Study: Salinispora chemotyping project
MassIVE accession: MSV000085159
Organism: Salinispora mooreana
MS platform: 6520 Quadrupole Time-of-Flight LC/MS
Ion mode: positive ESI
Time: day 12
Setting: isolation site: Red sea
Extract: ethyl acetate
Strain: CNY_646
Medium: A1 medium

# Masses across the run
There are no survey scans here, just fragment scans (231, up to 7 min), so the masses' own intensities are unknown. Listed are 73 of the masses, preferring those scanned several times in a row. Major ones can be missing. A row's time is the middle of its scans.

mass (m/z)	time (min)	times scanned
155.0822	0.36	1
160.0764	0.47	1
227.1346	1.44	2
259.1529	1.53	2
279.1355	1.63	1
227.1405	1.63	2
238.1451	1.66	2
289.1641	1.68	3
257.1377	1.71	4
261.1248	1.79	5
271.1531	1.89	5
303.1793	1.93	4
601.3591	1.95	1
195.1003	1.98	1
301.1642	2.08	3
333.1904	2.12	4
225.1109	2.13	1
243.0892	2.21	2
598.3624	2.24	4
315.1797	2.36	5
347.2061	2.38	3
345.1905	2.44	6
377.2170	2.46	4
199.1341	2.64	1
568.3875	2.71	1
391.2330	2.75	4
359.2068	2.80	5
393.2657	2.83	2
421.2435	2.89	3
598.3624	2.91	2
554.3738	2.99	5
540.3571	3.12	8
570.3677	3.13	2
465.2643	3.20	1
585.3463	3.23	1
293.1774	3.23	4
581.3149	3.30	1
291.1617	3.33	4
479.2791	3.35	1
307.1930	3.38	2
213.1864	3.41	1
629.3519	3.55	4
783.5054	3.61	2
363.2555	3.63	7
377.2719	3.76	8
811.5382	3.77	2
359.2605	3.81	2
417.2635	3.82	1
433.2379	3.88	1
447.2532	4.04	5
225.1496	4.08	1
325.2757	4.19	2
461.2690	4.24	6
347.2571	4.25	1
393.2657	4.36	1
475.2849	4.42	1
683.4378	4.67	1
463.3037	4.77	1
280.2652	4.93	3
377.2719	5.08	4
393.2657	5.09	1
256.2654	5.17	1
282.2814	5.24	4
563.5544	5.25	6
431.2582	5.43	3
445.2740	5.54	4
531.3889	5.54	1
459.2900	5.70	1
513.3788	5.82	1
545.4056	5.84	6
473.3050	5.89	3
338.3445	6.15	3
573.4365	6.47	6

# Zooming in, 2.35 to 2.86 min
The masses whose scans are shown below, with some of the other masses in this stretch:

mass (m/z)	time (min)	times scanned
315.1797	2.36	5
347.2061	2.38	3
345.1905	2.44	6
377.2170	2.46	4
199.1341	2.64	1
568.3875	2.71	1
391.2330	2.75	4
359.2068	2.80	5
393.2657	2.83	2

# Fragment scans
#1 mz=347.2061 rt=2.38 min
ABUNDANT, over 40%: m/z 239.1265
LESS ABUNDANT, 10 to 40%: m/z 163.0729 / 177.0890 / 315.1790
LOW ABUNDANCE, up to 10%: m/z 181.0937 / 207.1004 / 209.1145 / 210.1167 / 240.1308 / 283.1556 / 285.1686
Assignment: [M+H]+ of C13H26N6O5; best candidate, uncertain: COCNc1nc(N(COC)COC)nc(N(COC)COC)n1.
Ranked candidates for C13H26N6O5 [M+H]+: COCNc1nc(N(COC)COC)nc(N(COC)COC)n1 (0.68) | none of these (0.32)
Annotated peaks: 163.0729 = C6H7N6+ | 181.0937 = C4H13N4O4+ | 239.1265 = C11H17N3O3+• | 315.1790 = C12H23N6O4+ (loss of CH4O)

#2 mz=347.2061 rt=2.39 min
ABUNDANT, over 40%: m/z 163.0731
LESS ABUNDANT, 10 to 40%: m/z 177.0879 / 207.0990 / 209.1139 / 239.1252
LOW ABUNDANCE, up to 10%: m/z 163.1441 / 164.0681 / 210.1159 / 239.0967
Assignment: [M+H]+ of C13H26N6O5; best candidate, uncertain: COCNc1nc(N(COC)COC)nc(N(COC)COC)n1.
Ranked candidates for C13H26N6O5 [M+H]+: COCNc1nc(N(COC)COC)nc(N(COC)COC)n1 (0.68) | none of these (0.32)
Annotated peaks: 163.0731 = C6H7N6+ | 207.0990 = C10H13N3O2+• | 209.1139 = C7H17N2O5+ | 239.1252 = C11H17N3O3+•

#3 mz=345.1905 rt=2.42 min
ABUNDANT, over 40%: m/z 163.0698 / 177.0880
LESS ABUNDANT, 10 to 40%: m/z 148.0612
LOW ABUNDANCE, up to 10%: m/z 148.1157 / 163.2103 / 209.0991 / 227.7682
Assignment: Tentative composition C13H25N6O5+. Possibly formed in the source.

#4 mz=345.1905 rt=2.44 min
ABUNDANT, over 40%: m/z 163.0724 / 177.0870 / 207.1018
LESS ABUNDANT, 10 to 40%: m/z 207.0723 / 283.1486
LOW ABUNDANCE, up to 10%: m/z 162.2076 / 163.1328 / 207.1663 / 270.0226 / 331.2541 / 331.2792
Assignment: Tentative composition C13H25N6O5+. Possibly formed in the source.
Annotated peaks: 163.0724 = C6H7N6+ | 163.1328 = C8H19O3+ | 207.0723 = C5H11N4O5+

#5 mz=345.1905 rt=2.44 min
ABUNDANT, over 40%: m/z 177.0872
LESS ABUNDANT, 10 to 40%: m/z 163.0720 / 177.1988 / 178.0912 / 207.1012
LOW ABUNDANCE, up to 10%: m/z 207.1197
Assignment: Ion formula C13H25N6O5+; adduct and structure open. Possibly formed in the source.

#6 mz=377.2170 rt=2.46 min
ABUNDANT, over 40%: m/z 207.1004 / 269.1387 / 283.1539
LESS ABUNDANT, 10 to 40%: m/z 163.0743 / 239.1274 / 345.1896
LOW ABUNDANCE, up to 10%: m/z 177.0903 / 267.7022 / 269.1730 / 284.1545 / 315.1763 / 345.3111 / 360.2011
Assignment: [M+H]+ of C14H28N6O6, probably COCN(CO)c1nc(N(COC)COC)nc(N(COC)COC)n1. Likely class: Organonitrogen compounds.
Ranked candidates for C14H28N6O6 [M+H]+: COCN(CO)c1nc(N(COC)COC)nc(N(COC)COC)n1 (0.77) | COCN(COC)c1nc(N(COC)COC)nc(N(COC)OC)n1 (0.05) | none of these (0.18)
Annotated peaks: 163.0743 = C10H11O2+ | 283.1539 = C13H21N3O4+• | 315.1763 = C12H23N6O4+ (loss of C2H6O2) | 345.1896 = C13H25N6O5+ (loss of CH4O)

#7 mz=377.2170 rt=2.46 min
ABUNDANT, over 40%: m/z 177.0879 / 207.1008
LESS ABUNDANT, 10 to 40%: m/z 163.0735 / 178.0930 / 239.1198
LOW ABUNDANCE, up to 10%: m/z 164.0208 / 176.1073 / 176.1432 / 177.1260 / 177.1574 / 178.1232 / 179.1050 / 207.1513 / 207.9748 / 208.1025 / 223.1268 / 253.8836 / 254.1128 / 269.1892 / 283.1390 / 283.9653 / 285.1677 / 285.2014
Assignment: COCN(CO)c1nc(N(COC)COC)nc(N(COC)COC)n1; C14H28N6O6, [M+H]+. No standard was run. Likely class: Organonitrogen compounds.
Ranked candidates for C14H28N6O6 [M+H]+: COCN(CO)c1nc(N(COC)COC)nc(N(COC)COC)n1 (0.90) | none of these (0.10)

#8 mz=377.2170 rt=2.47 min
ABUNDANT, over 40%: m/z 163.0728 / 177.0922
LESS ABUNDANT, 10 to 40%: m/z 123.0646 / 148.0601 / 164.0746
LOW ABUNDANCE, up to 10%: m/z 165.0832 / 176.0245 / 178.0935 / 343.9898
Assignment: [M+H]+ of C14H28N6O6, probably COCN(CO)c1nc(N(COC)COC)nc(N(COC)COC)n1.
Ranked candidates for C14H28N6O6 [M+H]+: COCN(CO)c1nc(N(COC)COC)nc(N(COC)COC)n1 (0.77) | COCN(COC)c1nc(N(COC)COC)nc(N(COC)OC)n1 (0.05) | none of these (0.18)
Annotated peaks: 123.0646 = C4H11O4+ | 148.0601 = C5H10NO4+ | 163.0728 = C6H7N6+

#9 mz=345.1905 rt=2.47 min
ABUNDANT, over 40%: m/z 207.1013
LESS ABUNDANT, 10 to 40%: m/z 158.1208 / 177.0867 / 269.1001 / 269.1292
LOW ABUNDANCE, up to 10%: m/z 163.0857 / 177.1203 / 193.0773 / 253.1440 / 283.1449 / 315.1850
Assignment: Tentative composition C13H25N6O5+. Possibly formed in the source.
Annotated peaks: 163.0857 = C9H11N2O+ | 269.1001 = C11H15N3O5+•

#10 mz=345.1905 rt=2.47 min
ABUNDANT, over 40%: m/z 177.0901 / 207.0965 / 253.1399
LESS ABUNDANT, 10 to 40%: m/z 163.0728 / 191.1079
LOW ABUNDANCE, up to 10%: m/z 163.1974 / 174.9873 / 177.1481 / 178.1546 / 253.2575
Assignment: Tentative composition C13H25N6O5+. Possibly formed in the source.
Annotated peaks: 163.0728 = C6H7N6+ | 177.1481 = C9H21O3+ | 178.1546 = C7H20N3O2+ | 207.0965 = C7H15N2O5+ | 253.1399 = C10H17N6O2+ (loss of C3H8O3)

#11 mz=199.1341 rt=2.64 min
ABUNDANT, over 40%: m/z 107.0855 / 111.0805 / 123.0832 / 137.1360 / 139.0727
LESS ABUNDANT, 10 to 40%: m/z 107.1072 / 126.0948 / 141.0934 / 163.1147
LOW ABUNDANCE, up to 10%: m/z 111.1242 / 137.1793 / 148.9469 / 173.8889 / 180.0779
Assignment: Tentative composition C11H19O3+. Much of the strong signal is not assigned to this ion.

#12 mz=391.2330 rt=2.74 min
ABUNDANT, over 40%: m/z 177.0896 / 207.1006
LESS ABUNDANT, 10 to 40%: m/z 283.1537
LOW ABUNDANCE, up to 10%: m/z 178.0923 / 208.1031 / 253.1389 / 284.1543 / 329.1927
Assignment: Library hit: Hexa(methoxymethyl)melamine; C15H30N6O6; [M+H]+; C(OC)N(COC)c1nc(N(COC)COC)nc(N(COC)COC)n1. Regioisomers cannot be ruled out by MS2. Class: Organic nitrogen compounds > Organonitrogen compounds.
Annotated peaks: 253.1389 = C9H21N2O6+ | 283.1537 = C13H21N3O4+• | 329.1927 = C13H25N6O4+ (loss of C2H6O2)

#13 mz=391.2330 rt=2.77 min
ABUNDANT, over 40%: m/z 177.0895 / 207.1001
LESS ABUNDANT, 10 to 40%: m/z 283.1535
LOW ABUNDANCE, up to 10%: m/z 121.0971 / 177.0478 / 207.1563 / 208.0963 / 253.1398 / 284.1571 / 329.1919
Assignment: C15H30N6O6, seen as [M+H]+. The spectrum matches Hexa(methoxymethyl)melamine, COCN(COC)c1nc(N(COC)COC)nc(N(COC)COC)n1 (MSI level 2).
Annotated peaks: 253.1398 = C9H21N2O6+ | 283.1535 = C13H21N3O4+• | 329.1919 = C13H25N6O4+ (loss of C2H6O2)

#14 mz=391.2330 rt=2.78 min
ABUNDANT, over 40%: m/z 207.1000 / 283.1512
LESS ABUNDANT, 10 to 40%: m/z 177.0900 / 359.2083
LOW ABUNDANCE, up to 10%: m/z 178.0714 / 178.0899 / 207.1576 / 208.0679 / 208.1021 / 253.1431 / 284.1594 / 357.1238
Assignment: Neutral formula C15H30N6O6 ([M+H]+); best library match Hexa(methoxymethyl)melamine, SMILES COCN(COC)c1nc(N(COC)COC)nc(N(COC)COC)n1. Compound class: Organic nitrogen compounds / Organonitrogen compounds.
Annotated peaks: 177.0900 = C11H13O2+ | 283.1512 = C13H21N3O4+•

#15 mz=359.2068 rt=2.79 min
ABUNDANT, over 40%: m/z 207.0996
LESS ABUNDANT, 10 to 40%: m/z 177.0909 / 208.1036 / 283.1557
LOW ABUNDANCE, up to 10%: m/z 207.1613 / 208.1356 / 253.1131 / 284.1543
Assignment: Ion formula C14H27N6O5+; adduct and structure open. Likely class: Organonitrogen compounds.
Annotated peaks: 207.0996 = C10H13N3O2+•

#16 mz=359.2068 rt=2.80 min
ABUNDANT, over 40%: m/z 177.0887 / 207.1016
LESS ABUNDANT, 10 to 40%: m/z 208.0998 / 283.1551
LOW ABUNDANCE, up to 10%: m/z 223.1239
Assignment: Ion formula C14H27N6O5+; adduct and structure open. Likely class: Organonitrogen compounds.
Annotated peaks: 177.0887 = C7H9N6+

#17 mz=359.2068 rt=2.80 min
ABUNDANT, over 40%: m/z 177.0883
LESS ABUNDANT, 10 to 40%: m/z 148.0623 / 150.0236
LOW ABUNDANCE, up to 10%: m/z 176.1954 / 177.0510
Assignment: Ion formula C14H27N6O5+; adduct and structure open. Likely class: Organonitrogen compounds. This scan alone may not settle the call.
Annotated peaks: 148.0623 = C6H6N5+ | 177.0883 = C7H9N6+

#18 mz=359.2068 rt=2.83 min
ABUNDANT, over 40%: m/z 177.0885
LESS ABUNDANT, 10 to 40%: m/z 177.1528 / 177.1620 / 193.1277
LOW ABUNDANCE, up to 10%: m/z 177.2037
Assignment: Ion formula C14H27N6O5+; adduct and structure open. Likely class: Organonitrogen compounds. This scan alone may not settle the call.
Annotated peaks: 177.0885 = C7H9N6+ | 193.1277 = C6H17N4O3+

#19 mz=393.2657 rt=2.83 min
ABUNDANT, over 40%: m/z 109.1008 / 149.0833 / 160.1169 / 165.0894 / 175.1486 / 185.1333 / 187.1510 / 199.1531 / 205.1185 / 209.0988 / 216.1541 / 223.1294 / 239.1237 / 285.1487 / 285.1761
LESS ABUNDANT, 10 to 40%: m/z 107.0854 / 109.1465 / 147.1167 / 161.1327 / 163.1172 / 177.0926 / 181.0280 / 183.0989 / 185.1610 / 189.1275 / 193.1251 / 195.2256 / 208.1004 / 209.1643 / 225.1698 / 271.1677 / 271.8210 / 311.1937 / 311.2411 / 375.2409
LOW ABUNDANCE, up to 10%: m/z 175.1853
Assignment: Tentative composition C23H37O5+. Much of the strong signal is not assigned to this ion.

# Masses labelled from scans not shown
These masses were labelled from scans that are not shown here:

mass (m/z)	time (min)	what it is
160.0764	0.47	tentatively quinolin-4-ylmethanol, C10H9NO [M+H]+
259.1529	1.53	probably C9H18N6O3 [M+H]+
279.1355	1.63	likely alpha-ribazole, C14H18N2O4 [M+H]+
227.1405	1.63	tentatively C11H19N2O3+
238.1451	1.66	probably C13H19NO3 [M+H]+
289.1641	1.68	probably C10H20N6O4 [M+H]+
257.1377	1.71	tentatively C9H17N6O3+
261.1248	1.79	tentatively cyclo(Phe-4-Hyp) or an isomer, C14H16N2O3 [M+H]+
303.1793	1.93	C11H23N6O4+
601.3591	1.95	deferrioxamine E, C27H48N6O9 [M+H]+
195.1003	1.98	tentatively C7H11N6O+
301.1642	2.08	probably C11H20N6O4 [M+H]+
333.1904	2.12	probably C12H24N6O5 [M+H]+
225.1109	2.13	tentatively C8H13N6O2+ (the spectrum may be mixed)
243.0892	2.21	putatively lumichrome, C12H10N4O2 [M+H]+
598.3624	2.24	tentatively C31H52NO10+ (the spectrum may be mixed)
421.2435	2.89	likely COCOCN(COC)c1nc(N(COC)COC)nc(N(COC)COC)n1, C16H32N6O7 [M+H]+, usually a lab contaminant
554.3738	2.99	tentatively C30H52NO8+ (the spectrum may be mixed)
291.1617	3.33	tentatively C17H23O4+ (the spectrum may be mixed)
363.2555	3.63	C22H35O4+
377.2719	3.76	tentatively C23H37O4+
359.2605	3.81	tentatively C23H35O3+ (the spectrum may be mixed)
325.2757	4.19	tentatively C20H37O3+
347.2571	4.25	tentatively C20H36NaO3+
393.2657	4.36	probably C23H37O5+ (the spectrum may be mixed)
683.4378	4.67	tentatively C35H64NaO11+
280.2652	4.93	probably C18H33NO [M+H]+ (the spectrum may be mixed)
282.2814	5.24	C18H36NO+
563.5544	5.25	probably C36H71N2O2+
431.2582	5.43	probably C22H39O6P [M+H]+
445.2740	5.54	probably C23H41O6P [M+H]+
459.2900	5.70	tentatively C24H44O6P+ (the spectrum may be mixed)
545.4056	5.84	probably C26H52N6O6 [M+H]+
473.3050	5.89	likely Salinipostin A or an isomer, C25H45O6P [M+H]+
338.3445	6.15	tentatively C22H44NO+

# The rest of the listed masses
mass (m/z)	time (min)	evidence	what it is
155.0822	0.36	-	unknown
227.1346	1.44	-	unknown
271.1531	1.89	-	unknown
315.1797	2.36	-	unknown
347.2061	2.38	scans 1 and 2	tentatively COCNc1nc(N(COC)COC)nc(N(COC)COC)n1, C13H26N6O5 [M+H]+, usually a lab contaminant
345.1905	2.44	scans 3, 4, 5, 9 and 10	tentatively C13H25N6O5+
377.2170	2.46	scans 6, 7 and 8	likely COCN(CO)c1nc(N(COC)COC)nc(N(COC)COC)n1, C14H28N6O6 [M+H]+, usually a lab contaminant
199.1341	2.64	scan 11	tentatively C11H19O3+ (the spectrum may be mixed)
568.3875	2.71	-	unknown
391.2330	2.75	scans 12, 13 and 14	putatively Hexa(methoxymethyl)melamine, C15H30N6O6 [M+H]+, usually a lab contaminant
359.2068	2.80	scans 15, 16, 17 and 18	C14H27N6O5+
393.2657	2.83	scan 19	tentatively C23H37O5+ (the spectrum may be mixed)
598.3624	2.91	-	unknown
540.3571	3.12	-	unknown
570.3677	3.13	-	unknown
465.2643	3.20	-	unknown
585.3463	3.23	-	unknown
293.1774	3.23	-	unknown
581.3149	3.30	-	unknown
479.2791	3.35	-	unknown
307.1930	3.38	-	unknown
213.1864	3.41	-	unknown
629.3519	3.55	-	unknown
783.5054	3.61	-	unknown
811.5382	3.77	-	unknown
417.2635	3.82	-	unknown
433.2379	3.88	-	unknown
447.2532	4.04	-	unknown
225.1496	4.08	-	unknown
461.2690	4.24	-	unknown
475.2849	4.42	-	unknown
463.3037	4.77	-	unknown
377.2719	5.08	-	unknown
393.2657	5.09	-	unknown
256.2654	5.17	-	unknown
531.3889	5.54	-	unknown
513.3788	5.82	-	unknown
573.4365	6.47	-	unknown